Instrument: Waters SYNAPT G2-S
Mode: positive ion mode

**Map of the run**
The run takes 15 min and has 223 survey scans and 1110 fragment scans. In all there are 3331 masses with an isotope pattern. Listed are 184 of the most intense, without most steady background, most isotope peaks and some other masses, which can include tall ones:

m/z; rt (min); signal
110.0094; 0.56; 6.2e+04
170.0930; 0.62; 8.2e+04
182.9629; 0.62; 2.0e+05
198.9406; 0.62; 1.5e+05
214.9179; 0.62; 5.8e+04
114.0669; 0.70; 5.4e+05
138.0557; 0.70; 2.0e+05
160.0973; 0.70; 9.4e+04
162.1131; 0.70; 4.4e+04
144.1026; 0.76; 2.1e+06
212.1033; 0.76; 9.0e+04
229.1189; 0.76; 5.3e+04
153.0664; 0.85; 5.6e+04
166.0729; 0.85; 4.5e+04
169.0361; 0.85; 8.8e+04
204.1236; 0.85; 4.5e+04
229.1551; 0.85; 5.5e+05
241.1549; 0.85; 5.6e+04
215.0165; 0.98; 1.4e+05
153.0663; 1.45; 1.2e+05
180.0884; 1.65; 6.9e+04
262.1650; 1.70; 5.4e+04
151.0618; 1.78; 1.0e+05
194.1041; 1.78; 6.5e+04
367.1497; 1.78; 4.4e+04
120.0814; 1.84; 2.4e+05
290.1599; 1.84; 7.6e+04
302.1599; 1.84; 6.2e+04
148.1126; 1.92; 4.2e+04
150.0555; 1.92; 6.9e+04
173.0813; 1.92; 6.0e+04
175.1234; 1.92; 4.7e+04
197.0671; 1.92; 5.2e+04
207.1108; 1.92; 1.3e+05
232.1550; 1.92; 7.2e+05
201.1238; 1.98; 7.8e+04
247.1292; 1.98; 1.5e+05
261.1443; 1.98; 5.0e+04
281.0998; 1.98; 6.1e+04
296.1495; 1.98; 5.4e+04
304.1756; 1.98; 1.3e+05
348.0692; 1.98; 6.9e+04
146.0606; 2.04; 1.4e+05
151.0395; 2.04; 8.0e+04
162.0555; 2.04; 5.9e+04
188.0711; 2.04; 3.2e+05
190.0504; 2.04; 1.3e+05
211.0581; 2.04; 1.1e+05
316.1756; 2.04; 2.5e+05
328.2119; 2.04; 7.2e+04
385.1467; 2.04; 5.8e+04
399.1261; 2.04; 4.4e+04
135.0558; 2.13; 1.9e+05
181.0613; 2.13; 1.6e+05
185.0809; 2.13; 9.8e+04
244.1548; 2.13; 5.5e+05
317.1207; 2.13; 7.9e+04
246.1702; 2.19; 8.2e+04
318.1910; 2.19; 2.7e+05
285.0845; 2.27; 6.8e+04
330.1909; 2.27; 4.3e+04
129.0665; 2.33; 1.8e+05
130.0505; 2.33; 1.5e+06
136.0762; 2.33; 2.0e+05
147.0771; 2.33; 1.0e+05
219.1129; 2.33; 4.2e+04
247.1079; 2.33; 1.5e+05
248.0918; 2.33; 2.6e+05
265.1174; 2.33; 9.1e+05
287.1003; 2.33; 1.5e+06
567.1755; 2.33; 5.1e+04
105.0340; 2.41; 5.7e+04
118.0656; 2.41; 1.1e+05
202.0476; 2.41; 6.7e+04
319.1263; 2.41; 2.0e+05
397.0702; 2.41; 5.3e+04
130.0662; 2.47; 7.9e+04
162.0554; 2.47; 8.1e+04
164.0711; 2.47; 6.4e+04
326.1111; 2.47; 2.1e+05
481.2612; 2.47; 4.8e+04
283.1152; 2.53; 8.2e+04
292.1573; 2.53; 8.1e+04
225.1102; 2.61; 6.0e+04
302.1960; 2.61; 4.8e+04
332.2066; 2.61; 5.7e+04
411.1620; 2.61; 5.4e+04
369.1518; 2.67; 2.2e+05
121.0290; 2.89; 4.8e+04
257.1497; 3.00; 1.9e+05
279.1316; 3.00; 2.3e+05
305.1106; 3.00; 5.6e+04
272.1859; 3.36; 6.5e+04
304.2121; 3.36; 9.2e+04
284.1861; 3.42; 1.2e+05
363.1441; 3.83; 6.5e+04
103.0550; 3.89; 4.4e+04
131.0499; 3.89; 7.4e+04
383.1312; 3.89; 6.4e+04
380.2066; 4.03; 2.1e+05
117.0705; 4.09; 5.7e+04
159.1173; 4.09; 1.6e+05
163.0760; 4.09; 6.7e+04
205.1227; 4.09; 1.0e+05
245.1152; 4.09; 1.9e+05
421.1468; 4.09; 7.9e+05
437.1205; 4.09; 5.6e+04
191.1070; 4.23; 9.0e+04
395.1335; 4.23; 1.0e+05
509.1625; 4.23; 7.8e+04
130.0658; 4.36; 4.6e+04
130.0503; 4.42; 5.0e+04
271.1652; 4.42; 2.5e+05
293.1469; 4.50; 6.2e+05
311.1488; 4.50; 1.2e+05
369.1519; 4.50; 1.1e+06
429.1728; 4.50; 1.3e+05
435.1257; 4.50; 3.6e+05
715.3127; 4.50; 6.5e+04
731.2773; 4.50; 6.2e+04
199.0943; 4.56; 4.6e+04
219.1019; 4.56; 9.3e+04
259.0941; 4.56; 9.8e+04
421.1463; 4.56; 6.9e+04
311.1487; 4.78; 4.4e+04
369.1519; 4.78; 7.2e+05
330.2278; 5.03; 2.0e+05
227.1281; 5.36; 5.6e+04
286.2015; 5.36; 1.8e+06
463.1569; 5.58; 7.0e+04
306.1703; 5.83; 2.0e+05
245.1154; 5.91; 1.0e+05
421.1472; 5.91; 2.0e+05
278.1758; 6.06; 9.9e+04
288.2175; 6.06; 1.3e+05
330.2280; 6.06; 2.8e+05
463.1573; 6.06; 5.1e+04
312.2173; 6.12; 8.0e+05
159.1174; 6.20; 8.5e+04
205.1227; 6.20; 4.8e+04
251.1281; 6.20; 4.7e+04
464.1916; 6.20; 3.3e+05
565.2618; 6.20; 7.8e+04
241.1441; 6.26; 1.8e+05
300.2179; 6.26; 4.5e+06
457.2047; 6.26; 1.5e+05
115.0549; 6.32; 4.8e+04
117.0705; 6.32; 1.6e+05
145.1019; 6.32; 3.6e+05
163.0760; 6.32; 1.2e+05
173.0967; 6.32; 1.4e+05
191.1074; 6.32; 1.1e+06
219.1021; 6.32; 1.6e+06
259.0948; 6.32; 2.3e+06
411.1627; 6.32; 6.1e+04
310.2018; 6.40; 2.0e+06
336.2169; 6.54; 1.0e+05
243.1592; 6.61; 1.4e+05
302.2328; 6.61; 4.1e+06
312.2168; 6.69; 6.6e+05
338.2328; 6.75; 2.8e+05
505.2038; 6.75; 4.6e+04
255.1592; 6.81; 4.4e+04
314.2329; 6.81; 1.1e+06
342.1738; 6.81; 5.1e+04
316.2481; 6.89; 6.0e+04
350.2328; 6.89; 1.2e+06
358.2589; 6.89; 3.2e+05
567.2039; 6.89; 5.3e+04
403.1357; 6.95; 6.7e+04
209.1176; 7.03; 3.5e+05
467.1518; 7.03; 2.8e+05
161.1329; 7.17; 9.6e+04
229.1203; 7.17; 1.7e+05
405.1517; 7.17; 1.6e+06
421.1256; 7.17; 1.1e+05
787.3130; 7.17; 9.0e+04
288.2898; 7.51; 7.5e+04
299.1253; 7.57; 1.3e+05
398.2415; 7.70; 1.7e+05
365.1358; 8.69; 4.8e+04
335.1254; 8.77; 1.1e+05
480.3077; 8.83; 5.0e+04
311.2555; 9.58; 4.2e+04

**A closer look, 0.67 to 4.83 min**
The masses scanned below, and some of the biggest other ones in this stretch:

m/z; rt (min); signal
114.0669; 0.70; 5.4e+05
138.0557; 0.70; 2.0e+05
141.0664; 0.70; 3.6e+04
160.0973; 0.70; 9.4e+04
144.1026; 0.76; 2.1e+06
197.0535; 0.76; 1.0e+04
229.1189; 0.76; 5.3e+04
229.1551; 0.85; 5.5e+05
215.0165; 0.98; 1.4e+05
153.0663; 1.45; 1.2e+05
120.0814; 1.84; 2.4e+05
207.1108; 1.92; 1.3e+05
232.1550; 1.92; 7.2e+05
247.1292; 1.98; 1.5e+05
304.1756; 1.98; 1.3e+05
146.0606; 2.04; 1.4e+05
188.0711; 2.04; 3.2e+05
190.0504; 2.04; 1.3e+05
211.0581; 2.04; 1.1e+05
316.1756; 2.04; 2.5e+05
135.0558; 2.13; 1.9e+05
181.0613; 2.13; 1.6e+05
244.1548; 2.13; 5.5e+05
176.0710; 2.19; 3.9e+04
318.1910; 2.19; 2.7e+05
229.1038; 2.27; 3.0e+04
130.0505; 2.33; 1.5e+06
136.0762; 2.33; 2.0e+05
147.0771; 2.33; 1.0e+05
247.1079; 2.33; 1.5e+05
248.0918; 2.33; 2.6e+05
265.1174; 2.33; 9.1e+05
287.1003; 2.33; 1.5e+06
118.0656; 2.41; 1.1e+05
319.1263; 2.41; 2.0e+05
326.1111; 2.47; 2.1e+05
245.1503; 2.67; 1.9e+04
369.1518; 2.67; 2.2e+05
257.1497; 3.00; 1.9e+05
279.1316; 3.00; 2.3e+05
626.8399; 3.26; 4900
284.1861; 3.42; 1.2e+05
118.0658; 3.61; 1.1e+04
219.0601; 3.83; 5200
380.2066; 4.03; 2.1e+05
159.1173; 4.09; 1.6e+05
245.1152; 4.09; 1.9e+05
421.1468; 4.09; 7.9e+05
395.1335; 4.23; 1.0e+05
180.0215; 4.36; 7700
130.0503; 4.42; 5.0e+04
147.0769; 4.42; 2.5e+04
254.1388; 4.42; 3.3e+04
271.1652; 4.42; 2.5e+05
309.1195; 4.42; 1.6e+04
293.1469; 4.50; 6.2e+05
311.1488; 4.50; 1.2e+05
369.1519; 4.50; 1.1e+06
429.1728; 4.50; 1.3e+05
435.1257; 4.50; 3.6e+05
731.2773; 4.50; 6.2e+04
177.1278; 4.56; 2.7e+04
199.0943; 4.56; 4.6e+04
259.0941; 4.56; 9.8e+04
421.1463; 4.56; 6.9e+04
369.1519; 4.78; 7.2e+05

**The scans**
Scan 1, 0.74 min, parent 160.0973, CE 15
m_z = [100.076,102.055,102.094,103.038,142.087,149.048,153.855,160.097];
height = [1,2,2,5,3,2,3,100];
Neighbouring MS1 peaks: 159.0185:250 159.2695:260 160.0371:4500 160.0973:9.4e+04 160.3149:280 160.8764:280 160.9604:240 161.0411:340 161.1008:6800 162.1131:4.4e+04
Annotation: C7H14NO3+; most likely C7H13NO3 as [M+H]+. No structure assigned. A better scan would help confirm this. Estimated probability 0.91.
Peak assignments: 160.097 precursor | 142.087 C7H12NO2+ (H2O lost) | 103.038 C4H7O3+ (C3H7N lost) | 102.055 C4H8NO2+ (C3H6O lost) | 100.076 C5H10NO+ (C2H4O2 lost)
Possible structures for C7H13NO3 [M+H]+ (probability): 26% 2-hydroxy-1-(2-methylmorpholin-4-yl)ethanone, CC1CN(C(=O)CO)CCO1 | 9% 2-hydroxy-1-[(3R)-3-methylmorpholin-4-yl]ethanone, CC1COCCN1C(=O)CO | 65% not listed

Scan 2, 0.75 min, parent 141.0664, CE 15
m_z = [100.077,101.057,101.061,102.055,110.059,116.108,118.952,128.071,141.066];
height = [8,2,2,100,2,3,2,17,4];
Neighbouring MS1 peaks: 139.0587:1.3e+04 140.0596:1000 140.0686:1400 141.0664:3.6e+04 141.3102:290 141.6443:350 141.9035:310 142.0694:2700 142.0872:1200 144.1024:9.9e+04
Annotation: Composition C6H9N2O2+; not identified further. A better scan would help confirm this. Estimated probability 0.91.
Peak assignments: 141.066 precursor | 102.055 C4H8NO2+ (C2HN lost)

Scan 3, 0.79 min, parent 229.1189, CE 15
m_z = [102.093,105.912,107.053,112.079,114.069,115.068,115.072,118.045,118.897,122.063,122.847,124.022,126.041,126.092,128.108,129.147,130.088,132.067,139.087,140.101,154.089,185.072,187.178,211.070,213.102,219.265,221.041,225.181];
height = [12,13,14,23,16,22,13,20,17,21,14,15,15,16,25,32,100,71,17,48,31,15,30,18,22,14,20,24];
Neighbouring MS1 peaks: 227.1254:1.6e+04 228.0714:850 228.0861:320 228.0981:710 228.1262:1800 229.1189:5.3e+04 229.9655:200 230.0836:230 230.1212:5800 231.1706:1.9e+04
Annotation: Ion formula probably C10H17N2O4+. A better scan would help confirm this. Much of the strong signal is not assigned to this ion.

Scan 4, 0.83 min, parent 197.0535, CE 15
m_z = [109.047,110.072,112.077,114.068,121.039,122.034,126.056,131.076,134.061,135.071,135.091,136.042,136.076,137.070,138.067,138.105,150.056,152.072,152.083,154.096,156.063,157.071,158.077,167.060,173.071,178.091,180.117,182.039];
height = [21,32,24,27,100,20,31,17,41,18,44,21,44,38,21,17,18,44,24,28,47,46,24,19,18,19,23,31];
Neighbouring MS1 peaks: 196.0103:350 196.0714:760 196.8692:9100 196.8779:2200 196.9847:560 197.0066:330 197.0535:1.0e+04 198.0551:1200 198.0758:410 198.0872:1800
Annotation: Fragments with one fitting formula: 152.072 C8H10NO2+, 126.056 C6H8NO2+. The spectrum may be mixed.

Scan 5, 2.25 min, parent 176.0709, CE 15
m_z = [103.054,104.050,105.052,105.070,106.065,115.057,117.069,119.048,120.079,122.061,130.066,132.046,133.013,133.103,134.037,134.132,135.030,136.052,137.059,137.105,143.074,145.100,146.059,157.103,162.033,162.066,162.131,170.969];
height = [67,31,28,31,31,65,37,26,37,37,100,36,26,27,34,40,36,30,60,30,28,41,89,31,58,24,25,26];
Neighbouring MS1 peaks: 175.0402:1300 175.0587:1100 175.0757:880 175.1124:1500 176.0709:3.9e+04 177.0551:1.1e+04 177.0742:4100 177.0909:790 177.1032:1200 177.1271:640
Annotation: Composition C10H10NO2+; not identified further.

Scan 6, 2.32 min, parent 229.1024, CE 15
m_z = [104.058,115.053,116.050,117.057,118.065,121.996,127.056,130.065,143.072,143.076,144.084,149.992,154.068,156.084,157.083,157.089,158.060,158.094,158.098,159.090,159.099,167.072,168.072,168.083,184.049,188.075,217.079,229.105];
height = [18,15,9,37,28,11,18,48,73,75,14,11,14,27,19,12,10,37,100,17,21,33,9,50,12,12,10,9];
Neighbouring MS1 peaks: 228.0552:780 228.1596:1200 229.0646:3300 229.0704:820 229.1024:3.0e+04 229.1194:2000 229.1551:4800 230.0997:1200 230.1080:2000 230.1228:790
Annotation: Not annotated.

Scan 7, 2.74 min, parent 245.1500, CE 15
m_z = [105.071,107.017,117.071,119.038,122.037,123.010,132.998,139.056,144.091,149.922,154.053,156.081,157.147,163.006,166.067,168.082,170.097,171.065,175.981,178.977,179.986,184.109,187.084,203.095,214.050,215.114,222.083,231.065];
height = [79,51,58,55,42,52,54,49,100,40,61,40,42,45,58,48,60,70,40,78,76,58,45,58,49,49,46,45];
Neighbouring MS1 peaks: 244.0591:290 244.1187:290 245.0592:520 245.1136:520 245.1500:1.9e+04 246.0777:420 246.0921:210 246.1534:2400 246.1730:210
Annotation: Ion formula probably C11H21N2O4+. This ion alone may not settle the call. Much of the strong signal is not assigned to this ion.

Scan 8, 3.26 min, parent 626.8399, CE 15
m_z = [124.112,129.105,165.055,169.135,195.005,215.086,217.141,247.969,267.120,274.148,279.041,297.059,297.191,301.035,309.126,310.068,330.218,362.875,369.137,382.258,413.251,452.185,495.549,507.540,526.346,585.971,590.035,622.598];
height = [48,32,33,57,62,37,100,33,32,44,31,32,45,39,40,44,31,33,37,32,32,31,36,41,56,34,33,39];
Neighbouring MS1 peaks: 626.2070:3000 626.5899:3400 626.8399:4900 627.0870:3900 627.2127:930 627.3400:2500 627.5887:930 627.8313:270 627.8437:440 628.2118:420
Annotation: Fragments with one fitting formula: 169.135 C9H17N2O+, 124.112 C8H14N+. The spectrum may be mixed.

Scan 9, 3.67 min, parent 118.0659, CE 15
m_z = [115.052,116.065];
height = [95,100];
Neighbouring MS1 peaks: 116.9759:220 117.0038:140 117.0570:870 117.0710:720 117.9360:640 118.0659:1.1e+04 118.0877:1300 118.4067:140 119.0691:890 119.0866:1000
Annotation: Ion formula probably C8H8N+. May be an in-source fragment. Much of the strong signal is not assigned to this ion.

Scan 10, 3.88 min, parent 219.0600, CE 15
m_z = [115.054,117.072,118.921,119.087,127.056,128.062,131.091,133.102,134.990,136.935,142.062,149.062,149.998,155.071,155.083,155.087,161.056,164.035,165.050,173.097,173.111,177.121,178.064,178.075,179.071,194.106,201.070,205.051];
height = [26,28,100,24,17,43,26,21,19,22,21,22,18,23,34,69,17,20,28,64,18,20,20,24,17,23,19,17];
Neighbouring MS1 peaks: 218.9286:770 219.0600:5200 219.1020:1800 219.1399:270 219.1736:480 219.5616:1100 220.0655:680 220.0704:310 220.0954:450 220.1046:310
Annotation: Fragments with one fitting formula: 119.087 C9H11+. The spectrum may be mixed.

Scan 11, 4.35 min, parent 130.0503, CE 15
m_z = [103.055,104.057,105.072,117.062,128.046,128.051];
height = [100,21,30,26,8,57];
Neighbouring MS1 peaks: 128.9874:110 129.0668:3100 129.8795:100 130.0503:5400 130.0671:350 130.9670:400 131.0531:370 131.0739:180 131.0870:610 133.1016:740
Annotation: Unknown.

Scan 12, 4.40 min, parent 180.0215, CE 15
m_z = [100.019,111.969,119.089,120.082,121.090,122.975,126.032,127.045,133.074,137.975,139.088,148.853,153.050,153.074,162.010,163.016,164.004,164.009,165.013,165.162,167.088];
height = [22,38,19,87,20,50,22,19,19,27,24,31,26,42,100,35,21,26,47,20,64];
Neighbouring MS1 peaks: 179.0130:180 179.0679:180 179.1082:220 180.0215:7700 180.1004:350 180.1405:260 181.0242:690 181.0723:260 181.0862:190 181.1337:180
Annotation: Composition C9H7ClNO+; not identified further. A better scan would help confirm this. Much of the strong signal is not assigned to this ion.

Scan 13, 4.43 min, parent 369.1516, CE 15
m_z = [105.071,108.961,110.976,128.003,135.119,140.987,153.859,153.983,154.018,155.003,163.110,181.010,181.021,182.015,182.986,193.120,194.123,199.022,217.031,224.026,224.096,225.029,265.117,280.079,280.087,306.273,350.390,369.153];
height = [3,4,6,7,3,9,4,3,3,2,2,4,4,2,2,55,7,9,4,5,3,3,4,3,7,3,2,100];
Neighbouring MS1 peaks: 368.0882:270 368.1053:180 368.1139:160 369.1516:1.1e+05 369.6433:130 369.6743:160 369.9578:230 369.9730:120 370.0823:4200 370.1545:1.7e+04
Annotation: Ion formula probably C16H26NaO8+. A better scan would help confirm this. Estimated probability 0.79.
Peak assignments: 369.153 precursor | 217.031 C6H10NaO7+ (C10H16O lost) | 199.022 C6H8NaO6+ (C10H18O2 lost) | 193.120 C10H18NaO2+ (C6H8O6 lost) | 181.010 C6H6NaO5+ (C10H20O3 lost) | 163.110 C9H16NaO+ | 105.071 C8H9+

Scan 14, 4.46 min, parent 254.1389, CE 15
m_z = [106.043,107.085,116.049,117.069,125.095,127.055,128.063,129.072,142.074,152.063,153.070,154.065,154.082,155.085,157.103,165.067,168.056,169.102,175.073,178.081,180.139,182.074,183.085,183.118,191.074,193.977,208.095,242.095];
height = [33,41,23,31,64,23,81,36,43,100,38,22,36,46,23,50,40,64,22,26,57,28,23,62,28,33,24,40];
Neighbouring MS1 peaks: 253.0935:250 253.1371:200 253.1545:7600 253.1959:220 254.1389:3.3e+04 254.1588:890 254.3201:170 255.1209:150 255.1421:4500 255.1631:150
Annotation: Composition C13H20NO4+; not identified further. This ion alone may not settle the call.

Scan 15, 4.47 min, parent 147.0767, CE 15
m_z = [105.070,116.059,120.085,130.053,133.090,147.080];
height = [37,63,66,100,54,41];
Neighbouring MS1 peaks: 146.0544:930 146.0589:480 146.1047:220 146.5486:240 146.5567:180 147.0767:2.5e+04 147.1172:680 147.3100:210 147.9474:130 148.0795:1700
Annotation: Ion formula probably C5H11N2O3+. May be an in-source fragment.

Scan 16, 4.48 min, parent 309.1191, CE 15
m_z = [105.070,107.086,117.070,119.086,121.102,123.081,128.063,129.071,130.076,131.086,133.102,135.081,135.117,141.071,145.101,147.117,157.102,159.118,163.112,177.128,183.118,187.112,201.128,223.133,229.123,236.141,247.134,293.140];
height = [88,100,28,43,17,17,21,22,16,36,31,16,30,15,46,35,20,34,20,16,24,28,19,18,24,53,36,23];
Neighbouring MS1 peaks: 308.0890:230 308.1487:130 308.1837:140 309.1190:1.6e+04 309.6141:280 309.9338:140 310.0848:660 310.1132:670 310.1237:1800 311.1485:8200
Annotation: Fragments with one fitting formula: 159.118 C12H15+, 157.102 C12H13+, 147.117 C11H15+, 145.101 C11H13+, 141.071 C11H9+, 135.117 C10H15+, 133.102 C10H13+, 131.086 C10H11+, 129.071 C10H9+, 121.102 C9H13+, 119.086 C9H11+, 117.070 C9H9+, 107.086 C8H11+, 105.070 C8H9+.

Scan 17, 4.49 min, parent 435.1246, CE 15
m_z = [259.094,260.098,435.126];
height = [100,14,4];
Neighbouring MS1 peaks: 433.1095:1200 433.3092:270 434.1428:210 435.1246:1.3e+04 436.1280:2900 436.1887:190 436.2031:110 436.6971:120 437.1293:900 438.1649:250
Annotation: Ion formula probably C19H24NaO10+. A better scan would help confirm this. Estimated probability 0.79.
Peak assignments: 435.126 precursor | 259.094 C13H16NaO4+ (C6H8O6 lost)

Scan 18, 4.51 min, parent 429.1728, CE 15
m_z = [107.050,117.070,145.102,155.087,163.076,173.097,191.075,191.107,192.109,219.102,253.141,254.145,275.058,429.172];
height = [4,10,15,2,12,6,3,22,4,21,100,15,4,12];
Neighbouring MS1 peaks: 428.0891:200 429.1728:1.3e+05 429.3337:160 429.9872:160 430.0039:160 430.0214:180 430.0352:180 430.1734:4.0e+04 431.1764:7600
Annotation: Composition C18H30NaO10+; not identified further. A better scan would help confirm this. Estimated probability 0.96.
Peak assignments: 429.172 precursor | 253.141 C12H22NaO4+ (C6H8O6 lost) | 219.102 C13H15O3+ | 191.107 C12H15O2+ | 173.097 C12H13O+ | 163.076 C10H11O2+ | 145.102 C11H13+ | 117.070 C9H9+ | 107.050 C7H7O+

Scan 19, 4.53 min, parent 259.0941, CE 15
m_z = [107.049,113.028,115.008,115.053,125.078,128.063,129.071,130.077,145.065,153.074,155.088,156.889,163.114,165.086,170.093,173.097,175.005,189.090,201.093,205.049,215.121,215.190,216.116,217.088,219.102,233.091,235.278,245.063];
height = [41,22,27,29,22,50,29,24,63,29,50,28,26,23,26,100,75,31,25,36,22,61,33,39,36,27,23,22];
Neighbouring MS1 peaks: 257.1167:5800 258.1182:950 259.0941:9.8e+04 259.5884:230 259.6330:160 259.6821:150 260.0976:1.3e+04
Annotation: Appears at about the same time as scan 17, whose fragments include this mass, so it may be a piece formed before the scan. Without that clue: Composition C13H16NaO4+; not identified further. This ion alone may not settle the call. Much of the strong signal is not assigned to this ion.

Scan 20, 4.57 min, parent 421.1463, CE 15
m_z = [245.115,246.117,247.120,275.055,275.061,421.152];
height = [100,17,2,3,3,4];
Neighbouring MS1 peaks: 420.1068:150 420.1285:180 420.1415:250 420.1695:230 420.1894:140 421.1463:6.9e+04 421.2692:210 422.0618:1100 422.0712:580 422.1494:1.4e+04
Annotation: C19H26NaO9+; most likely C19H26O9 as [M+Na]+. No structure assigned. A better scan would help confirm this. Estimated probability 0.75.
Peak assignments: 421.152 precursor | 245.115 C13H18NaO3+ (C6H8O6 lost)

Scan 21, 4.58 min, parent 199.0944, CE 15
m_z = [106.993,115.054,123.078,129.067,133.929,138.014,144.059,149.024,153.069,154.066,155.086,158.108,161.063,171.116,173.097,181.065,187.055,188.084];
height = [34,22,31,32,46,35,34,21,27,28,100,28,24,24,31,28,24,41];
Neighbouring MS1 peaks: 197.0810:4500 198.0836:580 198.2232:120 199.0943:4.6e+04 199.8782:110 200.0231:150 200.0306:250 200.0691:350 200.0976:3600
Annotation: Unassigned.

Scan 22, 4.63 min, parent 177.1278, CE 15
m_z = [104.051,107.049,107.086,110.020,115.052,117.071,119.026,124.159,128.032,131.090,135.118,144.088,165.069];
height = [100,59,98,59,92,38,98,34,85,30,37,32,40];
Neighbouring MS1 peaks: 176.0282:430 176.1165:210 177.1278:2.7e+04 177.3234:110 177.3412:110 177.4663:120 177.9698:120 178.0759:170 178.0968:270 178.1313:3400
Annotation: Composition C12H17O+; not identified further. This ion alone may not settle the call. Much of the strong signal is not assigned to this ion.

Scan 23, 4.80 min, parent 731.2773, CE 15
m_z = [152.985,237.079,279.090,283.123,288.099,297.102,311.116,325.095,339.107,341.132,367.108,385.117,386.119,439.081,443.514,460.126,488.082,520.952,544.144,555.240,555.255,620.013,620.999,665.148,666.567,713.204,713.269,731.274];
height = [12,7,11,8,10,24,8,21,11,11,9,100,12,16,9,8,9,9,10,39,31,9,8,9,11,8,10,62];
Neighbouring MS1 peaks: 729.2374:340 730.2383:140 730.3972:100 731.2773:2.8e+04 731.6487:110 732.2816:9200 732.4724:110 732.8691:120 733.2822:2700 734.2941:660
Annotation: Candidate ion formulas, none certain: C34H43N4O14+, score 0.11.

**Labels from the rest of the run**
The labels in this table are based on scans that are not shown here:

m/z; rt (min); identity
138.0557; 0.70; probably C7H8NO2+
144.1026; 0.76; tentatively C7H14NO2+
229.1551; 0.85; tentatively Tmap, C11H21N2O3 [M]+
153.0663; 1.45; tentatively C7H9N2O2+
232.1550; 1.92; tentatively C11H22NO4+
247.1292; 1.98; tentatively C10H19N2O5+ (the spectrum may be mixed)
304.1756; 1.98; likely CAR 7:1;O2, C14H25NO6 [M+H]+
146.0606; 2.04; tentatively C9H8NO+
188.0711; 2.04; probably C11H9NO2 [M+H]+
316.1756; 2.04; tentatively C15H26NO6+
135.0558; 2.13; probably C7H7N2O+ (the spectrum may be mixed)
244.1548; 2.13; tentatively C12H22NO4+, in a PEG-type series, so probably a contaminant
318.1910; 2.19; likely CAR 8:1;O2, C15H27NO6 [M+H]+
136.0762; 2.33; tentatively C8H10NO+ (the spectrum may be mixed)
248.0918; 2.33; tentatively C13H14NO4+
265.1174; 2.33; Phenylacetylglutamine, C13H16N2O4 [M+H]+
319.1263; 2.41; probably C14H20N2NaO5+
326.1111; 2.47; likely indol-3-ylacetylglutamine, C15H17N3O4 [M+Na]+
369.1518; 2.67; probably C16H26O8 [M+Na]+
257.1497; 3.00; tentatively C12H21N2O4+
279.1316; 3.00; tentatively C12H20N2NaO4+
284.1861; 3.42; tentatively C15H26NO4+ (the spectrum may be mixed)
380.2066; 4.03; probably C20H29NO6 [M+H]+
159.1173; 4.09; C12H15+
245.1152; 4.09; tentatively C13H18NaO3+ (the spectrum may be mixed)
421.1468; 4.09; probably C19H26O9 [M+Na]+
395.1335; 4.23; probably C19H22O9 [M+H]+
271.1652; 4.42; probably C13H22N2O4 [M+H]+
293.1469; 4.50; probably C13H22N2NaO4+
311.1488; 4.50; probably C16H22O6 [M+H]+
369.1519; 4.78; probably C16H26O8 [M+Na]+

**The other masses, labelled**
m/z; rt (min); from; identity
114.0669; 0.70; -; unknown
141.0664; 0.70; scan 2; probably C6H9N2O2+
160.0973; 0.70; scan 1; probably C7H13NO3 [M+H]+
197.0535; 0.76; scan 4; unknown
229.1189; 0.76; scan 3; tentatively C10H17N2O4+ (the spectrum may be mixed)
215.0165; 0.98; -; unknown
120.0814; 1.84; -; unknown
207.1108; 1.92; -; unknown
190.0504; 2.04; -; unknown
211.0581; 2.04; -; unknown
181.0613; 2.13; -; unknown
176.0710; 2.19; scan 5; probably C10H10NO2+
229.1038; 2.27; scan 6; unknown
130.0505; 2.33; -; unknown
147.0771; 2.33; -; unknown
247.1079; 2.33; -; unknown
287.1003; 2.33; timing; probably [M+Na]+ of the molecule that gives 265.1174 (Phenylacetylglutamine)
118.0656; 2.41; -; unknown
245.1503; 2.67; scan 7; tentatively C11H21N2O4+ (the spectrum may be mixed)
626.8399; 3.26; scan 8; unknown
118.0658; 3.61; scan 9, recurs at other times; tentatively C8H8N+ (the spectrum may be mixed) (perhaps background, or a peak's tail)
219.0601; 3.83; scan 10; unknown
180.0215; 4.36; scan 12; probably C9H7ClNO+ (the spectrum may be mixed)
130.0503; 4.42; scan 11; unknown
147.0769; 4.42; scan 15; tentatively C5H11N2O3+
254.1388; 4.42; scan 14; probably C13H20NO4+
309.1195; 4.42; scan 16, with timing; probably [M+K]+ of the molecule that gives 271.1652 (C13H22N2O4)
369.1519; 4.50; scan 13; tentatively C16H26NaO8+
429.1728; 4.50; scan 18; probably C18H30NaO10+
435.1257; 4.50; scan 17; tentatively C19H24NaO10+
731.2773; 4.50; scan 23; unknown
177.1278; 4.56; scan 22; probably C12H17O+ (the spectrum may be mixed)
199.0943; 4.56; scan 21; unknown
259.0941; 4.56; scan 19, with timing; C13H16NaO4+, probably an in-source fragment of the molecule that gives 435.1257 (tentatively C19H24NaO10+)
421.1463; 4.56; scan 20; probably C19H26O9 [M+Na]+

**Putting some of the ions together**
- At 2.33 min, 2 masses probably come from one molecule, Phenylacetylglutamine (C13H16N2O4): 265.1174 [M+H]+ and 287.1003 [M+Na]+.
- At 4.42 min, 2 masses probably come from one molecule, C13H22N2O4: 271.1652 [M+H]+ and 309.1195 [M+K]+.